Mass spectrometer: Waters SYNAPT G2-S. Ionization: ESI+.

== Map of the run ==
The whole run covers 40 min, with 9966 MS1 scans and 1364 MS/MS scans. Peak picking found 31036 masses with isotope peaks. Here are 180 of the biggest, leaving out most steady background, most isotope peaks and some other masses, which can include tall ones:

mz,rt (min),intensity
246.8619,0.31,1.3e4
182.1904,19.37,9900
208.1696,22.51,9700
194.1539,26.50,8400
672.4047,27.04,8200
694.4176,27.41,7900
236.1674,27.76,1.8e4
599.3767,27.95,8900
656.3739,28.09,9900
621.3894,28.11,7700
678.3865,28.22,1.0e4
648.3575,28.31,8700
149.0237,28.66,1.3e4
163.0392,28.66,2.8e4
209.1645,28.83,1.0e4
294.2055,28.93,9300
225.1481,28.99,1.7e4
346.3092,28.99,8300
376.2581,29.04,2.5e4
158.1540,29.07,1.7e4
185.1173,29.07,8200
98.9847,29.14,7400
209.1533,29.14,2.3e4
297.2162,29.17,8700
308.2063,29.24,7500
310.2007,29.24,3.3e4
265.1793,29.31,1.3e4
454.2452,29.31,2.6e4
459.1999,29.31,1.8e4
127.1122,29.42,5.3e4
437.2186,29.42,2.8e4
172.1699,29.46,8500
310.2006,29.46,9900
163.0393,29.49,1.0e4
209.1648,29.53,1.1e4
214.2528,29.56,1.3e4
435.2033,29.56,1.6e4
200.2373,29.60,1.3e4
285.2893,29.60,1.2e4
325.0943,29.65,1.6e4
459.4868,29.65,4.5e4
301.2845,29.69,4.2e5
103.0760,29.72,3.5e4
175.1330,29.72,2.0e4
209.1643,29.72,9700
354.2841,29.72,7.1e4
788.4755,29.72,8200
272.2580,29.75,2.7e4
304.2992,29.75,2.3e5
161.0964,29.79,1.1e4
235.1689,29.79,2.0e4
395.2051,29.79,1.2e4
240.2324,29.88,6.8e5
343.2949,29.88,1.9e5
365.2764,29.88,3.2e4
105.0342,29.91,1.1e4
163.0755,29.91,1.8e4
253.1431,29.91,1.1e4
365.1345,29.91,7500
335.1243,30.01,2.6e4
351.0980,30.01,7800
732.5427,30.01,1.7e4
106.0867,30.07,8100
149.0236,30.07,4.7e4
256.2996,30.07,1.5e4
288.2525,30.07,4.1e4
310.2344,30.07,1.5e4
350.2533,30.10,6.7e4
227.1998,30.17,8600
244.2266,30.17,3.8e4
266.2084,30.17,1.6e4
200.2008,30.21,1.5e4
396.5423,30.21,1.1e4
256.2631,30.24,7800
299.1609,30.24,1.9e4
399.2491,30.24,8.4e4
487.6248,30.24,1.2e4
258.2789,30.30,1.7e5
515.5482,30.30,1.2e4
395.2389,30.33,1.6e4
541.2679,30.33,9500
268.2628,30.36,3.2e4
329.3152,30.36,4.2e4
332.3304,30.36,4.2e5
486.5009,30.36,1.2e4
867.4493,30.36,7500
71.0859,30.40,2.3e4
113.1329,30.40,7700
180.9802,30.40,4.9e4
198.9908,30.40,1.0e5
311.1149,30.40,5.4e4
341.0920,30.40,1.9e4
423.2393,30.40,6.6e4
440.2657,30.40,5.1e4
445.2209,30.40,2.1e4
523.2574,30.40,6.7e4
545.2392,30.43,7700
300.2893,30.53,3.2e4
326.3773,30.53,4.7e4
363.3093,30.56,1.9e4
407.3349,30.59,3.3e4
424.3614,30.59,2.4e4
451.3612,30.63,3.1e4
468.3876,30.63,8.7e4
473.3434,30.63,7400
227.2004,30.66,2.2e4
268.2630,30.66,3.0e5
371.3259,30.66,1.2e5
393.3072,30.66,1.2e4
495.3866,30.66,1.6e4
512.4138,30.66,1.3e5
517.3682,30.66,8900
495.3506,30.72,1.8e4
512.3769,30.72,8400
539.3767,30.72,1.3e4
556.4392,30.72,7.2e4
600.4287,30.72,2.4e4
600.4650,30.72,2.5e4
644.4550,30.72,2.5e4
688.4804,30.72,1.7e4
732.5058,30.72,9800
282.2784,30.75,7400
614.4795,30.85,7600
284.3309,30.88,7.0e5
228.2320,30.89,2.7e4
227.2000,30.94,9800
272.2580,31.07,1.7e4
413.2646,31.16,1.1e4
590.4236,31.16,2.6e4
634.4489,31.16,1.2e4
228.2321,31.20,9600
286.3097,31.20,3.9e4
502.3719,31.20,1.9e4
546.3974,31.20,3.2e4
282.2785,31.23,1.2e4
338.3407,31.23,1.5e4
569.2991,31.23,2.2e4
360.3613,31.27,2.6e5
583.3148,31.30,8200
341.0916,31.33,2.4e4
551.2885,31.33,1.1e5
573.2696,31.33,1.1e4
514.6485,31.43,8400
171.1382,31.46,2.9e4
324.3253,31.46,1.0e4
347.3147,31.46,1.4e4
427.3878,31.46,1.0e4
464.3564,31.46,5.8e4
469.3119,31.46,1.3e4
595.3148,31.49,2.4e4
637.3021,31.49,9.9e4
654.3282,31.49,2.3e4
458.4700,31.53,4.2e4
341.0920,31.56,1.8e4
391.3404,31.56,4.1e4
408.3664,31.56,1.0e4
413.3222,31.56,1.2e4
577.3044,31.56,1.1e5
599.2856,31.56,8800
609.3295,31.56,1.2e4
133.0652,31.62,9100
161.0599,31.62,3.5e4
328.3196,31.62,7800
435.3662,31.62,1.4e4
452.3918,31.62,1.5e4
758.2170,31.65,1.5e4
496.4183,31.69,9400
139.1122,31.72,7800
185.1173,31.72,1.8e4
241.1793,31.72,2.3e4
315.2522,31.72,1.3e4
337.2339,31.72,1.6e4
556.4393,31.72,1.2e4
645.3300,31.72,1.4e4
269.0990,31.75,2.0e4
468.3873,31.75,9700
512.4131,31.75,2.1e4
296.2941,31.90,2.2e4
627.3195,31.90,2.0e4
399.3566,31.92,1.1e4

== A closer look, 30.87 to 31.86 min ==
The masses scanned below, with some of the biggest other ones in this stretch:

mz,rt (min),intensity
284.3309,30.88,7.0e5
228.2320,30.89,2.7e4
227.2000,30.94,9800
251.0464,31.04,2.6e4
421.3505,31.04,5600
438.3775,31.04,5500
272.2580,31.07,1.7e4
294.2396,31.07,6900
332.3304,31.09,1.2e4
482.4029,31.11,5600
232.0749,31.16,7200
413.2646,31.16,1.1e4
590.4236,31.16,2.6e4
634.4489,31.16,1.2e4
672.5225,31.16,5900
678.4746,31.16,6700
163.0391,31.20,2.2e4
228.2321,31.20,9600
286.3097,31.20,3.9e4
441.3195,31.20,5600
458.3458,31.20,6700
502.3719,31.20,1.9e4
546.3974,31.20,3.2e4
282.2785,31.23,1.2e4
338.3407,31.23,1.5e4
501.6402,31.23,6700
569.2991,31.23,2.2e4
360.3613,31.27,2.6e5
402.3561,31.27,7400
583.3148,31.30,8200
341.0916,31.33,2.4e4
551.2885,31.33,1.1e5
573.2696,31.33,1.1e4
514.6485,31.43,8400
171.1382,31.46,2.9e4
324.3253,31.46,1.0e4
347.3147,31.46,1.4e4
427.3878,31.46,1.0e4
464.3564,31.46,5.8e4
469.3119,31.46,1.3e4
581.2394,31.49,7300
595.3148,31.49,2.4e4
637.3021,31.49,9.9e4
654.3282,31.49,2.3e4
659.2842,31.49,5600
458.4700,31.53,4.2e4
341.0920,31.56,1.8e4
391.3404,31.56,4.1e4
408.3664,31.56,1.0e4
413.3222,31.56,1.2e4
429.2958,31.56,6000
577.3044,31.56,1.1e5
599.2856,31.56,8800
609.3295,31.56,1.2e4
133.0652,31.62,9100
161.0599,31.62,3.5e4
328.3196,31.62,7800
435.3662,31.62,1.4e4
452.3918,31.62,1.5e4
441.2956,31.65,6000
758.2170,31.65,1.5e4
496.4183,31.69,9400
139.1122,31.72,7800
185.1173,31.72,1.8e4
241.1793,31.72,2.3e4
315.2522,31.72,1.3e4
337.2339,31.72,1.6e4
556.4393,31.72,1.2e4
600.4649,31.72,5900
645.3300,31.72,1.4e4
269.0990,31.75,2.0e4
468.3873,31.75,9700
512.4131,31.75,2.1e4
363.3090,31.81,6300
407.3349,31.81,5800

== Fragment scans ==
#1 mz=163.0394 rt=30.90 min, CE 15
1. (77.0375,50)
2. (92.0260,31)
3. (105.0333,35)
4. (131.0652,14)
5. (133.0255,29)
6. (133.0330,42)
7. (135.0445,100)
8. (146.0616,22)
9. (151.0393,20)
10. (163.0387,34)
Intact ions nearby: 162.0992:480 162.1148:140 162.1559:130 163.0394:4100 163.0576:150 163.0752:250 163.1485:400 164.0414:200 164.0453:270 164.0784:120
Best ion formula, uncertain: C9H7O3+. Confidence 0.86.
Peaks:
- 163.0387 C9H7O3+ precursor
- 135.0445 C8H7O2+
- 105.0333 C7H5O+
- 77.0375 C6H5+
Possible structures for C9H6O3 [M+H]+ (probability):
- c1cc2cocc2c2c1OCO2 8%
- 1a,7b-dihydrooxireno[2,3-c]isochromen-3-one, O=C1OC2OC2c2ccccc21 5%
- furo[3,2-g][1,3]benzodioxole, c1cc2ccc3c(c2o1)OCO3 4%
- none of these 83%

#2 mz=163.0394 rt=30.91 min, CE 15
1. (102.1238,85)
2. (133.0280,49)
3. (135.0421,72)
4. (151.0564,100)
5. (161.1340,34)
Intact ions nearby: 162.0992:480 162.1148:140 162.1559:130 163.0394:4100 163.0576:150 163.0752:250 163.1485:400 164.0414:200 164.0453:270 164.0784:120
Best ion formula, uncertain: C9H7O3+. A better scan would help confirm this. Some main peaks are unassigned, so the spectrum may be mixed.

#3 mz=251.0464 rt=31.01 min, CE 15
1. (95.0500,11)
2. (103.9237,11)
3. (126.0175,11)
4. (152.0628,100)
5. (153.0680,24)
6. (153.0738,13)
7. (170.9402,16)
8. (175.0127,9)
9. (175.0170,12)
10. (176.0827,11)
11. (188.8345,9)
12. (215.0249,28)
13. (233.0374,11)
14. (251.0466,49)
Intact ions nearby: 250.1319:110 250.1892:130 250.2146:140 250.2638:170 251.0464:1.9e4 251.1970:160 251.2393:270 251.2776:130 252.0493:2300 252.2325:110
Best ion formula, uncertain: C12H12O4P+. Confidence 0.85.
Peaks:
- 251.0466 C12H12O4P+ precursor
- 233.0374 C12H10O3P+
- 175.0127 C6H8O4P+
- 95.0500 C6H7O+

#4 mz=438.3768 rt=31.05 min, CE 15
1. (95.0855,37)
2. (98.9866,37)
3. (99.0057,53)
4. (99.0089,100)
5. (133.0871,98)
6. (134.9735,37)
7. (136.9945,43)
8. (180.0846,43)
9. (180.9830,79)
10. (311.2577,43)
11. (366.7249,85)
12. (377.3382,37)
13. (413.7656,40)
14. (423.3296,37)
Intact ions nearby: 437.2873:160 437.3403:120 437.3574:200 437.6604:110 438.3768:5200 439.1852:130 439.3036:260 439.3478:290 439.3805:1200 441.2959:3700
Small ions: 99.0089 C4H3O3+.

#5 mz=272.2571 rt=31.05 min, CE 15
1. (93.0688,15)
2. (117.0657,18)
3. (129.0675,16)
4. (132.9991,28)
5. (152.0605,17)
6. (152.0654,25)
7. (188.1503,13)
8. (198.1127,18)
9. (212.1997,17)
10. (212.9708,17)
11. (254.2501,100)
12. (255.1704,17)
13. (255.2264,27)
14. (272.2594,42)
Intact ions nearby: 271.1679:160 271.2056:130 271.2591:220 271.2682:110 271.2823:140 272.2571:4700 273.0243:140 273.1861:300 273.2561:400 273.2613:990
Best ion formula, uncertain: C16H34NO2+. Some main peaks are unassigned, so the spectrum may be mixed.

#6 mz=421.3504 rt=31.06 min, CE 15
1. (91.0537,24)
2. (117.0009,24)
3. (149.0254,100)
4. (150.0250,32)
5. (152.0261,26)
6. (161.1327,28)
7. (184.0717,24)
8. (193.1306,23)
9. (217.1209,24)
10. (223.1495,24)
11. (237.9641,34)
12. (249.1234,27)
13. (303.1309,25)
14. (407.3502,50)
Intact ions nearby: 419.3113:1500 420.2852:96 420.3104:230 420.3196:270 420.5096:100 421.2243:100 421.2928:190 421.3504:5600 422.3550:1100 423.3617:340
No confident match or formula.

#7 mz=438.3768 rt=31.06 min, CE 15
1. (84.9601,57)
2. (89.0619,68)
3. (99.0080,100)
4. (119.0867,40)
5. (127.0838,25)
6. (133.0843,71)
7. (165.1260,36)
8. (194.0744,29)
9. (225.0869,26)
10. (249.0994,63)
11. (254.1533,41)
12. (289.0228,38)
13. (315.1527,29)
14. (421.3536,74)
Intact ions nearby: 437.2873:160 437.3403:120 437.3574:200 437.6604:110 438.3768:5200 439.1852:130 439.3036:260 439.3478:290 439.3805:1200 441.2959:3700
Small ions: 99.0080 C4H3O3+.

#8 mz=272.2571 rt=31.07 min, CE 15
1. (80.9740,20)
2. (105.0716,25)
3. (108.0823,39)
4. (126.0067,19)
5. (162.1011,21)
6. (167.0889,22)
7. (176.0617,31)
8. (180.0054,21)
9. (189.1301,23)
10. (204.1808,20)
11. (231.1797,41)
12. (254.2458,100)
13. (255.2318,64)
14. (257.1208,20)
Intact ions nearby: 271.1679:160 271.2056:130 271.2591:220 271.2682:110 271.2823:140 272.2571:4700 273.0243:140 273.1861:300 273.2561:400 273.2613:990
Ion formula C16H34NO2+; adduct and structure open. Some main peaks are unassigned, so the spectrum may be mixed.

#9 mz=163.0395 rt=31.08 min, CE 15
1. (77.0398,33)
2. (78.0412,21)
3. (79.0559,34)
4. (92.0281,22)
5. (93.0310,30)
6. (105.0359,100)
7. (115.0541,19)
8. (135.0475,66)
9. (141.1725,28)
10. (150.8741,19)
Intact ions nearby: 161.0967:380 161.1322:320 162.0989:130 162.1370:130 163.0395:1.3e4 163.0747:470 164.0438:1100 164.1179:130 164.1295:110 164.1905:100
Best ion formula, uncertain: C9H7O3+. Some main peaks are unassigned, so the spectrum may be mixed.

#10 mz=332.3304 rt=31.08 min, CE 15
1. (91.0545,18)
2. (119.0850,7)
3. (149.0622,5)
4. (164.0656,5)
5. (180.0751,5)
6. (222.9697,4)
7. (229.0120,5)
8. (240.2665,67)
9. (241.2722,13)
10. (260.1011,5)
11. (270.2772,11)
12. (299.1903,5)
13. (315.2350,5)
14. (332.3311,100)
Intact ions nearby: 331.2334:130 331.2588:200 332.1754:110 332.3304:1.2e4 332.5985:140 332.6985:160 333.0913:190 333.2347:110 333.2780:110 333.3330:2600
[M]+ of C23H42N; a weak lead is Benzyl-dimethyl-tetradecylammonium, CCCCCCCCCCCCCC[N+](C)(C)Cc1ccccc1 or something close to it. Confidence 0.62. Likely class: Benzene and substituted derivatives.
Peaks:
- 332.3311 C23H42N+ precursor
- 240.2665 C16H34N+
- 119.0850 C9H11+
- 91.0545 C7H7+

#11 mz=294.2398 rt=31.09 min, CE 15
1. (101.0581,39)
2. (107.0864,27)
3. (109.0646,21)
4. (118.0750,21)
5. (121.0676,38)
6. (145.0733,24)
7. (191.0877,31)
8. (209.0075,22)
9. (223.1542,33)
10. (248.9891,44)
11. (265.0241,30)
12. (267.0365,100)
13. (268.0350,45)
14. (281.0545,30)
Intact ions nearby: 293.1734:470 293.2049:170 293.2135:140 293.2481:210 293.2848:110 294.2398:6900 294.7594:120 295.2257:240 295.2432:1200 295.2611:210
Ion formula C16H33NNaO2+; adduct and structure open. This ion alone may not settle the call. Some main peaks are unassigned, so the spectrum may be mixed.

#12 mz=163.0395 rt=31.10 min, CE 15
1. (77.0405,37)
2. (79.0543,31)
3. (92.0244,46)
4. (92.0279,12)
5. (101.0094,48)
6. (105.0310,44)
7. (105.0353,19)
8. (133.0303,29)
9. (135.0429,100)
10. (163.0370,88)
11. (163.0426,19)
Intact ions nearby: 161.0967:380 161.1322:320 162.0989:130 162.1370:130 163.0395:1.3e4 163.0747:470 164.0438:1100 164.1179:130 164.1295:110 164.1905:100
Ion C9H7O3+, likely [M+H]+ of C9H6O3; structure open.

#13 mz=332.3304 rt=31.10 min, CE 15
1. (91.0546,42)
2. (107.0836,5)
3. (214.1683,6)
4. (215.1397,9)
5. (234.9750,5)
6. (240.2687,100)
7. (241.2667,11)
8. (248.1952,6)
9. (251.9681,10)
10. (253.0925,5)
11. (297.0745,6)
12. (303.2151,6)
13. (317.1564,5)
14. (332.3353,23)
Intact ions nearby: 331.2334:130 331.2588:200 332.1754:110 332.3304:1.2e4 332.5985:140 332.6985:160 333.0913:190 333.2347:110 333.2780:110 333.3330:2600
[M]+ of C23H42N; a weak lead is Benzyl-dimethyl-tetradecylammonium, CCCCCCCCCCCCCC[N+](C)(C)Cc1ccccc1 or something close to it. Confidence 0.62.
Peaks:
- 240.2687 C16H34N+
- 107.0836 C8H11+
- 91.0546 C7H7+

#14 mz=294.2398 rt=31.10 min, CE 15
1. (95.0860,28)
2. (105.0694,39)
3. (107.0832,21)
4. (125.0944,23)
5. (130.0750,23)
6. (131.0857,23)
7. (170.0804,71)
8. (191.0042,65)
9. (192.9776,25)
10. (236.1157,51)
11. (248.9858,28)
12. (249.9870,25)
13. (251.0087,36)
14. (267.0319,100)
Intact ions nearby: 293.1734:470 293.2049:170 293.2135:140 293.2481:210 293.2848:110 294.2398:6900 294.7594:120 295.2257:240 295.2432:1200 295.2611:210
Ion formula C16H33NNaO2+; adduct and structure open. This ion alone may not settle the call. Some main peaks are unassigned, so the spectrum may be mixed.

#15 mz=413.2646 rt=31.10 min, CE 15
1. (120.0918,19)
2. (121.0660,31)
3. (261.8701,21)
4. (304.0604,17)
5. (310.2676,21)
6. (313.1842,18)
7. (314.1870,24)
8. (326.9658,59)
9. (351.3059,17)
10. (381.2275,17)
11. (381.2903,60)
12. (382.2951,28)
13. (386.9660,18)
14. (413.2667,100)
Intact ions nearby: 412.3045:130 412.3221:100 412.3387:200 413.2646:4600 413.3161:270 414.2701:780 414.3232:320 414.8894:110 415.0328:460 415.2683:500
No confident match or formula.

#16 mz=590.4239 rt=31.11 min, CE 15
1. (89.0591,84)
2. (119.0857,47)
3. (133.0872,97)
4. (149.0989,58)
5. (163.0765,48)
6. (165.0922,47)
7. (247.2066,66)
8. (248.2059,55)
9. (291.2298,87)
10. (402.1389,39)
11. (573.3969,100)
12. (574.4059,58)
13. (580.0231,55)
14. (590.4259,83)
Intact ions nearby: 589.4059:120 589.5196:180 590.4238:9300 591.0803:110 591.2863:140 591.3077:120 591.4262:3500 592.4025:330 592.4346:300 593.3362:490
Best ion formula, uncertain: C31H60NO9+. Confidence 0.76.
Peaks:
- 590.4259 C31H60NO9+ precursor
- 573.3969 C31H57O9+
- 291.2298 C19H31O2+
- 247.2066 C17H27O+
- 165.0922 C10H13O2+
- 163.0765 C10H11O2+
- 119.0857 C9H11+

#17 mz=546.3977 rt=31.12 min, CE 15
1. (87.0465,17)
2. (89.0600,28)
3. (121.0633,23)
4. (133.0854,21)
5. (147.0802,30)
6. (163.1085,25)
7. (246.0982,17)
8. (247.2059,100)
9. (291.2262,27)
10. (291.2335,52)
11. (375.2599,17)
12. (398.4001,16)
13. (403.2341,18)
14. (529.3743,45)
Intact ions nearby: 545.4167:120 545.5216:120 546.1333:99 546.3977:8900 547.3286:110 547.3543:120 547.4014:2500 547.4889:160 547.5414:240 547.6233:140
Best ion formula, uncertain: C29H56NO8+. Confidence 0.64.
Peaks:
- 529.3743 C29H53O8+
- 403.2341 C20H35O8+
- 398.4001 C25H52NO2+
- 291.2335 C19H31O2+
- 247.2059 C17H27O+
- 246.0982 C10H16NO6+
- 147.0802 C10H11O+
- 121.0633 C8H9O+
Possible structures for C29H52O8 [M+NH4]+ (probability):
- CCCCCCCCCc1ccc(OCCOCCOCCOCCOCCOCCOCCO)cc1 38%
- CCCCCCCCCc1ccccc1OCCOCCOCCOCCOCCOCCOCCO 4%
- none of these 58%

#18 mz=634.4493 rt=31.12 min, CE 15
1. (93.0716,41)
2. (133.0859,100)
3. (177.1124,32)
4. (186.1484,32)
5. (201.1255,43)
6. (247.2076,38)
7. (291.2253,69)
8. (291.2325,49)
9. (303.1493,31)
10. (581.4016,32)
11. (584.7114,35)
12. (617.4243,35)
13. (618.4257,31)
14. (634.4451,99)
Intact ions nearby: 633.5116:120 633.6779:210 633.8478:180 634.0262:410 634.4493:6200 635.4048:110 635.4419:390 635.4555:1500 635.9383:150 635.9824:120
Best ion formula, uncertain: C33H64NO10+. Confidence 0.65.
Peaks:
- 634.4451 C33H64NO10+ precursor
- 618.4257 C32H60NO10+
- 617.4243 C33H61O10+
- 581.4016 C33H57O8+
- 291.2325 C19H31O2+
- 247.2076 C17H27O+
- 201.1255 C14H17O+
- 186.1484 C10H20NO2+
- 177.1124 C8H17O4+
- 133.0859 C6H13O3+

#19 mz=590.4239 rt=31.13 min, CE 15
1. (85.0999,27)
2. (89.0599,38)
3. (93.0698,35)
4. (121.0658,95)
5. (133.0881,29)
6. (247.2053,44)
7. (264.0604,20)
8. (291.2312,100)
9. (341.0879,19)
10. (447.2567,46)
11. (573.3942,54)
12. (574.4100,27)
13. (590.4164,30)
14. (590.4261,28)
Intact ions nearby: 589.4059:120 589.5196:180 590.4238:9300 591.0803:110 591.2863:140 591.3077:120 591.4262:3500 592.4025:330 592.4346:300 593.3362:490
Best ion formula, uncertain: C31H60NO9+. Confidence 0.74.
Peaks:
- 590.4261 C31H60NO9+ precursor
- 573.3942 C31H57O9+
- 447.2567 C22H39O9+
- 291.2312 C19H31O2+
- 247.2053 C17H27O+
- 121.0658 C8H9O+
- 93.0698 C7H9+
- 85.0999 C6H13+

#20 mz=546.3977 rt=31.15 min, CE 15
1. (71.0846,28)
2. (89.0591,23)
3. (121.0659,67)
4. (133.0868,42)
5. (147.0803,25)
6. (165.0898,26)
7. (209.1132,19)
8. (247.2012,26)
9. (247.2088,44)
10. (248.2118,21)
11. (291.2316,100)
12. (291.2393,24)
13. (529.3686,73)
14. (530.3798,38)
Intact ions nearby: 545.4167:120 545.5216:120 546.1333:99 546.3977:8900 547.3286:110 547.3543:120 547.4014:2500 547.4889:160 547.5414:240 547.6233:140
Best ion formula, uncertain: C29H56NO8+. Confidence 0.77.
Peaks:
- 529.3686 C29H53O8+
- 291.2316 C19H31O2+
- 165.0898 C10H13O2+
- 147.0803 C10H11O+
- 121.0659 C8H9O+
- 71.0846 C5H11+

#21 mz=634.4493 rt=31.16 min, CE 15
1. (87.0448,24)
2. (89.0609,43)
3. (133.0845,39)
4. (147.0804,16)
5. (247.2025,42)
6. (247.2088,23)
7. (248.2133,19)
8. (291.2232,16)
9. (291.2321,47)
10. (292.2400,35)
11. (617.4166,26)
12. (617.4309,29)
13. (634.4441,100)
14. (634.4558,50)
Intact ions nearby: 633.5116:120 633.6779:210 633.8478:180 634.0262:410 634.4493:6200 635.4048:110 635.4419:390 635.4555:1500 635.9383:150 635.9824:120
Mass differences fit NH3 to 617.4166. Small ions: 89.0609 C4H9O2+, 87.0448 C4H7O2+. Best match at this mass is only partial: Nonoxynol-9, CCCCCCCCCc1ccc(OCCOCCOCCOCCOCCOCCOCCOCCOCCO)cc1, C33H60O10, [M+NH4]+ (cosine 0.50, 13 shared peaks).

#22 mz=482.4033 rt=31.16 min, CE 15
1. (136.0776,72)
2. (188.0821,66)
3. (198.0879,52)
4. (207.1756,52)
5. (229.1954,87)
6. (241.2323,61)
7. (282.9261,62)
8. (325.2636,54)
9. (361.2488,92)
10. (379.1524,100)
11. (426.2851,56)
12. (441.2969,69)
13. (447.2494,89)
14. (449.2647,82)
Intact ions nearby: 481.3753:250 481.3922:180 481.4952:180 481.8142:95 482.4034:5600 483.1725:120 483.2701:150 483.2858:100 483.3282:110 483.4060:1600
Unassigned.

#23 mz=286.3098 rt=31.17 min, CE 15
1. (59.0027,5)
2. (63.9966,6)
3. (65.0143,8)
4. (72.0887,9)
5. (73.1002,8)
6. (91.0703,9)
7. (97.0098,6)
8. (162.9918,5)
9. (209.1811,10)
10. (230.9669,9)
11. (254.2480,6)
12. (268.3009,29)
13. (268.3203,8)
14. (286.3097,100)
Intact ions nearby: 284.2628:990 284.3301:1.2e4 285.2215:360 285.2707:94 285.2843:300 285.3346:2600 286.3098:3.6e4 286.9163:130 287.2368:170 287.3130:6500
Best ion formula, uncertain: C18H40NO+.

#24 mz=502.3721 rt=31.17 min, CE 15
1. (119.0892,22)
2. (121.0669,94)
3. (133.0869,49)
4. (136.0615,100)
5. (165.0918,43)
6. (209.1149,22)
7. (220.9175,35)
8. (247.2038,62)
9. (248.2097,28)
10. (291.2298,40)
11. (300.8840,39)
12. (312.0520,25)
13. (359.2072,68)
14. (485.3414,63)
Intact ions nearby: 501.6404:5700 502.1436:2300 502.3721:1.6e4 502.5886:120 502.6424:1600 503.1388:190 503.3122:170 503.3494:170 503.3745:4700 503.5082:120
Best ion formula, uncertain: C27H52NO7+. This spectrum alone may not be enough to confirm it. Confidence 0.69.
Peaks:
- 485.3414 C27H49O7+
- 359.2072 C18H31O7+
- 247.2038 C17H27O+
- 209.1149 C12H17O3+
- 165.0918 C10H13O2+

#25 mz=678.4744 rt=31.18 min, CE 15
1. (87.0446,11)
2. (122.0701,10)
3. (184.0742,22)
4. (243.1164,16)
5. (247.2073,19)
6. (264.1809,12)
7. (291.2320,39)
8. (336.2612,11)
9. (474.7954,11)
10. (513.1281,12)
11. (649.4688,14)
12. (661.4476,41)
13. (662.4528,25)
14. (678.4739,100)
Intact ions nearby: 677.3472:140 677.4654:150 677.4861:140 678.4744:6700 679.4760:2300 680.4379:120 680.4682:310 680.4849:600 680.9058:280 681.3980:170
Mass differences fit NH3 to 661.4476. Small ions: 87.0446 C4H7O2+.

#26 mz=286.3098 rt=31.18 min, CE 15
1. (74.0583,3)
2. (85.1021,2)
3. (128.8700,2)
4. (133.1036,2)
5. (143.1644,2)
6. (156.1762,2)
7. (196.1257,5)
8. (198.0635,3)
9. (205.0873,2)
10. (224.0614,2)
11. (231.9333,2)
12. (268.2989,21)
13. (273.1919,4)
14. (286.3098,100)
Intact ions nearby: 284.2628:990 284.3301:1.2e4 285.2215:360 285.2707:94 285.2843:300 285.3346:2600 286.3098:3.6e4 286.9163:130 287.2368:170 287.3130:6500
A weak lead: SPB 18:0;O, C18H39NO, [M+H]+. Confidence 0.57.
Peaks:
- 286.3098 C18H40NO+ precursor
- 268.2989 C18H38N+
- 85.1021 C6H13+
- 74.0583 C3H8NO+

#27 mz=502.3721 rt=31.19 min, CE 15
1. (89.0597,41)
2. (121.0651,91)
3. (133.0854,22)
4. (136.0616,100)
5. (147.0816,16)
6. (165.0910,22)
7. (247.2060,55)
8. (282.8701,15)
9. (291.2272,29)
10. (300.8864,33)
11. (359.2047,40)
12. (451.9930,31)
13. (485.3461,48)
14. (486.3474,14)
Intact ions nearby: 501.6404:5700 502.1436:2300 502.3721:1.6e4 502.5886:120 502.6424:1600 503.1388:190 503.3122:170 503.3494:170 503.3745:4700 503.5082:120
Best ion formula, uncertain: C27H52NO7+. Confidence 0.57.
Peaks:
- 485.3461 C27H49O7+
- 359.2047 C18H31O7+
- 247.2060 C17H27O+
- 165.0910 C10H13O2+
- 147.0816 C10H11O+
- 121.0651 C8H9O+

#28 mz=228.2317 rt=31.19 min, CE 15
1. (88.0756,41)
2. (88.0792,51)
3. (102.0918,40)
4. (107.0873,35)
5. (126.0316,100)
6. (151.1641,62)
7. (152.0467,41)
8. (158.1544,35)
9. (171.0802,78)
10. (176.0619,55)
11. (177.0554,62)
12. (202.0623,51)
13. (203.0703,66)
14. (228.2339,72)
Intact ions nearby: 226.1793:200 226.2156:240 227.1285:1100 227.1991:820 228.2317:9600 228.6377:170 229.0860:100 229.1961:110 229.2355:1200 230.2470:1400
Best ion formula, uncertain: C14H30NO+. This spectrum alone may not be enough to confirm it. Some main peaks are unassigned, so the spectrum may be mixed.

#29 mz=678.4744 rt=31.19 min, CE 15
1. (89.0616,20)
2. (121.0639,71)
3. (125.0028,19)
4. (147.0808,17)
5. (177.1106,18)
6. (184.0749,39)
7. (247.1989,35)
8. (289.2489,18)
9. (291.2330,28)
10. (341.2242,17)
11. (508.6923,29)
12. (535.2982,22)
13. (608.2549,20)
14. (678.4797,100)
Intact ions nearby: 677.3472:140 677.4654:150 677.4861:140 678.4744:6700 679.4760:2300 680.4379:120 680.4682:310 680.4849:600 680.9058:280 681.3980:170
No annotation.

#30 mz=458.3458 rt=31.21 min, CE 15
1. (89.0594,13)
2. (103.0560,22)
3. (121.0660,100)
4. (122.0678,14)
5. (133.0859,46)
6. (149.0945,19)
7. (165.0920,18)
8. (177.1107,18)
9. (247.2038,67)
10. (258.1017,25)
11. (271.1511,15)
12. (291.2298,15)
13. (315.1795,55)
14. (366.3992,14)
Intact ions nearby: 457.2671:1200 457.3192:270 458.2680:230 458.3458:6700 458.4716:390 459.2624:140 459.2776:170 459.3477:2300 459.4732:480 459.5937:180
Best ion formula, uncertain: C25H48NO6+. Confidence 0.56.
Peaks:
- 315.1795 C16H27O6+
- 271.1511 C14H23O5+
- 247.2038 C17H27O+
- 165.0920 C10H13O2+
- 149.0945 C10H13O+
- 121.0660 C8H9O+
Possible structures for C25H44O6 [M+NH4]+ (probability):
- CCCCCCCCCc1ccc(OCCOCCOCCOCCOCCO)cc1 20%
- none of these 80%

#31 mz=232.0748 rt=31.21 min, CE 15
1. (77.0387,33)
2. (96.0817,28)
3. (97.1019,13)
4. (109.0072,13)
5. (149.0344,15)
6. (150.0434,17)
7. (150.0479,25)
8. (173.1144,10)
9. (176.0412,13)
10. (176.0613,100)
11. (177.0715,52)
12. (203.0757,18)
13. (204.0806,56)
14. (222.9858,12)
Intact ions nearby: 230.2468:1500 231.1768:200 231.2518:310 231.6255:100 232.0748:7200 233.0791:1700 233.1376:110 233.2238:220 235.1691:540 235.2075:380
Mass differences fit CO to 204.0806. Small ions: 97.1019 C7H13+, 96.0817 C6H10N+.

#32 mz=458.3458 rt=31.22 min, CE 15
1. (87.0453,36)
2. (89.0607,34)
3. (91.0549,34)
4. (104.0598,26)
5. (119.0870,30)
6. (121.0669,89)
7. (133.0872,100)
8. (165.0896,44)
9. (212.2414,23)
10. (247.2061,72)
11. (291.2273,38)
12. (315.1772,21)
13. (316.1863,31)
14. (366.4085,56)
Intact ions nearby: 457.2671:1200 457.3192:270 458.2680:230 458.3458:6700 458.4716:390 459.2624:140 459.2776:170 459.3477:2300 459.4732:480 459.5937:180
Best ion formula, uncertain: C25H48NO6+. Confidence 0.74.
Peaks:
- 315.1772 C16H27O6+
- 247.2061 C17H27O+
- 165.0896 C10H13O2+
- 91.0549 C7H7+
- 87.0453 C4H7O2+

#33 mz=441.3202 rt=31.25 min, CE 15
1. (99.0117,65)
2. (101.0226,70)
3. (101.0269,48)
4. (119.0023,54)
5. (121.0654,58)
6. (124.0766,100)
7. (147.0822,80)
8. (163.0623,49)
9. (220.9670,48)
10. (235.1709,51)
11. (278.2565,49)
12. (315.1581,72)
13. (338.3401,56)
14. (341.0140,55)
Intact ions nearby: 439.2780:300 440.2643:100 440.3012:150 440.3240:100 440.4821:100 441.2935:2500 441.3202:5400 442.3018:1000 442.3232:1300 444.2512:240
Best ion formula, uncertain: C25H45O6+. This ion alone may not settle the call. Some main peaks are unassigned, so the spectrum may be mixed.

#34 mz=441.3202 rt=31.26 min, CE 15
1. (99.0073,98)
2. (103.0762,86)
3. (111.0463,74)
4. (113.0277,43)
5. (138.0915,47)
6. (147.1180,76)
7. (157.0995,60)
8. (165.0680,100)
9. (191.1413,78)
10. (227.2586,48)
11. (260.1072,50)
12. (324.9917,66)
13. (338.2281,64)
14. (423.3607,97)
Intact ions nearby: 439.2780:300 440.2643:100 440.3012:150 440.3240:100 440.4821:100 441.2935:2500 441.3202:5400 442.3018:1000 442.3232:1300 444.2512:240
Best ion formula, uncertain: C25H45O6+. This ion alone may not settle the call.

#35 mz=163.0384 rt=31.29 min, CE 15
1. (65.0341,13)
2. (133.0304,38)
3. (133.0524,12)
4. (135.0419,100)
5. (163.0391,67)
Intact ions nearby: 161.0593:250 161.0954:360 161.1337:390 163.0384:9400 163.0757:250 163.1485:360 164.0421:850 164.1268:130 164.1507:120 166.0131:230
Best ion formula, uncertain: C9H7O3+. Confidence 0.83.
Peaks:
- 163.0391 C9H7O3+ precursor
- 135.0419 C8H7O2+
Possible structures (probability):
- 6-hydroxy-1-benzofuran-3-carbaldehyde, O=Cc1coc2cc(O)ccc12 as [M+H]+ 5%
- 3-hydroxy-4-methoxy-3H-2-benzofuran-1-one, COc1cccc2c1C(O)OC2=O as [M+H-H2O]+ 5%
- 1,2-benzodioxine-6-carbaldehyde, O=Cc1ccc2c(c1)C=COO2 as [M+H]+ 3%
- none of these 87%

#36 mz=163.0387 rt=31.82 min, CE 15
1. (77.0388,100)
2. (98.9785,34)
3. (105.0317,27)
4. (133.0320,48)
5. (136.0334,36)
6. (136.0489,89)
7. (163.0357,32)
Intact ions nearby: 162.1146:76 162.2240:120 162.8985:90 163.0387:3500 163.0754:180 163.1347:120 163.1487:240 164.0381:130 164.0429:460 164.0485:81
Best ion formula, uncertain: C9H7O3+.

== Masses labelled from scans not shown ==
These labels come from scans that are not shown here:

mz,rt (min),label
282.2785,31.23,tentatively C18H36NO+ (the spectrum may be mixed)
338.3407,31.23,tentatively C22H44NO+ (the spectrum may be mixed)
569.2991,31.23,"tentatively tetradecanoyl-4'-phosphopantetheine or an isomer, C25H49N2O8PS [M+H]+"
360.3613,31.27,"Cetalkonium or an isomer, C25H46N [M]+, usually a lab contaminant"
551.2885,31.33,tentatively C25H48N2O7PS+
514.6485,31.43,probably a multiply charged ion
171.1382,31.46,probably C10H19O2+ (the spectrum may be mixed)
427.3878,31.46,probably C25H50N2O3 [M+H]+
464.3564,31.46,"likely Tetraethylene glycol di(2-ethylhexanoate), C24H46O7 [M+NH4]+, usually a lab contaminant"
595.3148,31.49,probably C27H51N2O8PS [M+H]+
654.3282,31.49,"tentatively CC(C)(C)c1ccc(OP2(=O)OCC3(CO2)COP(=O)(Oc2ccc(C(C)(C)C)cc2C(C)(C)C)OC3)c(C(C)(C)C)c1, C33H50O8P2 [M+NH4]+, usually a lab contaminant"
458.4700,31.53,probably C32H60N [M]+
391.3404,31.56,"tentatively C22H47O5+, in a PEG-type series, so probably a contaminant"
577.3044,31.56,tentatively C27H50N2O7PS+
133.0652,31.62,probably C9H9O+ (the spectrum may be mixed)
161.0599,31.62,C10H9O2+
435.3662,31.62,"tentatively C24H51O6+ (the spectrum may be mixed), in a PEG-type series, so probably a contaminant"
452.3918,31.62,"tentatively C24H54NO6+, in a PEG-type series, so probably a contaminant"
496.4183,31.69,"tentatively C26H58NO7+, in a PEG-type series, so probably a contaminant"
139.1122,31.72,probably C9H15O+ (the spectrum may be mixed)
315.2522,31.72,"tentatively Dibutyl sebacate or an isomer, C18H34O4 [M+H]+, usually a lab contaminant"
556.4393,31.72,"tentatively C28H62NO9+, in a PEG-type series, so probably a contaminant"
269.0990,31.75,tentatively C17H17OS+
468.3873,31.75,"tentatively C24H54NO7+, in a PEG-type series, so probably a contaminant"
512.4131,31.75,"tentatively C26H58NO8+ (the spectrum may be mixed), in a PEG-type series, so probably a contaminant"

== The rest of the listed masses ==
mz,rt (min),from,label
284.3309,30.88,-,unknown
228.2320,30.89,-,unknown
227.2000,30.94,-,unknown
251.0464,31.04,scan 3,tentatively C12H12O4P+
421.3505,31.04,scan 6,unknown
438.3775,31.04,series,"likely a PEG-type polymer or detergent, in a series 44.026 Da apart in neutral mass"
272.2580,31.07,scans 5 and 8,tentatively C16H34NO2+ (the spectrum may be mixed)
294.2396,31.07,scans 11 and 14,probably C16H33NNaO2+ (the spectrum may be mixed)
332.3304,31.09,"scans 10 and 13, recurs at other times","tentatively Benzyl-dimethyl-tetradecylammonium or an isomer, C23H42N [M]+, usually a lab contaminant (perhaps background, or a peak's tail)"
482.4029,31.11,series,"likely a PEG-type polymer or detergent, in a series 44.026 Da apart in neutral mass"
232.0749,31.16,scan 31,unknown
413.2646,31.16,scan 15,unknown
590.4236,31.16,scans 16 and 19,"tentatively C31H60NO9+, in a PEG-type series, so probably a contaminant"
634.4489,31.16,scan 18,"tentatively C33H64NO10+, in a PEG-type series, so probably a contaminant"
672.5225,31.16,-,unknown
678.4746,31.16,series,"likely a PEG-type polymer or detergent, in a series 44.026 Da apart in neutral mass"
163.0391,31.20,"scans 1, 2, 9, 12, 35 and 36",probably C9H6O3 [M+H]+
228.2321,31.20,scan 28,tentatively C14H30NO+ (the spectrum may be mixed)
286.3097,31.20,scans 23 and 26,"tentatively SPB 18:0;O, C18H39NO [M+H]+"
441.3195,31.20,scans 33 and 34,"tentatively C25H45O6+ (the spectrum may be mixed), in a PEG-type series, so probably a contaminant"
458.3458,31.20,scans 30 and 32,"tentatively C25H48NO6+, in a PEG-type series, so probably a contaminant"
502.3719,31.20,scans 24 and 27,"tentatively C27H52NO7+, in a PEG-type series, so probably a contaminant"
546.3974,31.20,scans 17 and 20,"tentatively C29H56NO8+, in a PEG-type series, so probably a contaminant"
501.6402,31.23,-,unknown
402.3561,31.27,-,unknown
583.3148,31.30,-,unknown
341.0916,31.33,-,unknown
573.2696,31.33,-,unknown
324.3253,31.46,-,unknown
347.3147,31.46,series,"likely a PEG-type polymer or detergent, in a series 44.026 Da apart in neutral mass"
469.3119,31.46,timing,"probably [M+Na]+ of the molecule that gives 464.3564 (likely Tetraethylene glycol di(2-ethylhexanoate)), usually a lab contaminant"
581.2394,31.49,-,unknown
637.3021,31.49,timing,"probably [M+H]+ of the molecule that gives 654.3282 (C33H50O8P2), usually a lab contaminant"
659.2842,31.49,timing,"probably [M+Na]+ of the molecule that gives 654.3282 (C33H50O8P2), usually a lab contaminant"
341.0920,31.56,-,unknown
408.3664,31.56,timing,"probably [M+NH4]+ of the molecule that gives 391.3404 (tentatively C22H46O5), in a PEG-type series, so probably a contaminant"
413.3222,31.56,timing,"probably [M+Na]+ of the molecule that gives 391.3404 (tentatively C22H46O5), in a PEG-type series, so probably a contaminant"
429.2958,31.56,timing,"probably [M+K]+ of the molecule that gives 391.3404 (tentatively C22H46O5), in a PEG-type series, so probably a contaminant"
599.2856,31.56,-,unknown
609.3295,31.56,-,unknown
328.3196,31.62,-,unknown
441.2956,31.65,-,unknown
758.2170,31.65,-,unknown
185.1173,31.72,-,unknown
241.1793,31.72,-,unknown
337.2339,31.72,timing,"probably [M+Na]+ of the molecule that gives 315.2522 (tentatively Dibutyl sebacate or an isomer), usually a lab contaminant"
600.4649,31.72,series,"likely a PEG-type polymer or detergent, in a series 44.026 Da apart in neutral mass"
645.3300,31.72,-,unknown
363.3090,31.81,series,"likely a PEG-type polymer or detergent, in a series 44.026 Da apart in neutral mass"
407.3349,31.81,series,"likely a PEG-type polymer or detergent, in a series 44.026 Da apart in neutral mass"

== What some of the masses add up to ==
- At 31.46 min, 2 masses probably come from one molecule, likely Tetraethylene glycol di(2-ethylhexanoate) (C24H46O7), usually a lab contaminant: 464.3564 [M+NH4]+ and 469.3119 [M+Na]+.
- At 31.49 min, 3 masses probably come from one molecule, tentatively CC(C)(C)c1ccc(OP2(=O)OCC3(CO2)COP(=O)(Oc2ccc(C(C)(C)C)cc2C(C)(C)C)OC3)c(C(C)(C)C)c1 (C33H50O8P2), usually a lab contaminant: 654.3282 [M+NH4]+, 637.3021 [M+H]+ and 659.2842 [M+Na]+.
- At 31.56 min, 4 masses probably come from one molecule, C22H46O5, in a PEG-type series, so probably a contaminant: 391.3404 [M+H]+, 413.3222 [M+Na]+, 408.3664 [M+NH4]+ and 429.2958 [M+K]+.
- At 31.72 min, 2 masses probably come from one molecule, tentatively Dibutyl sebacate or an isomer (C18H34O4), usually a lab contaminant: 315.2522 [M+H]+ and 337.2339 [M+Na]+.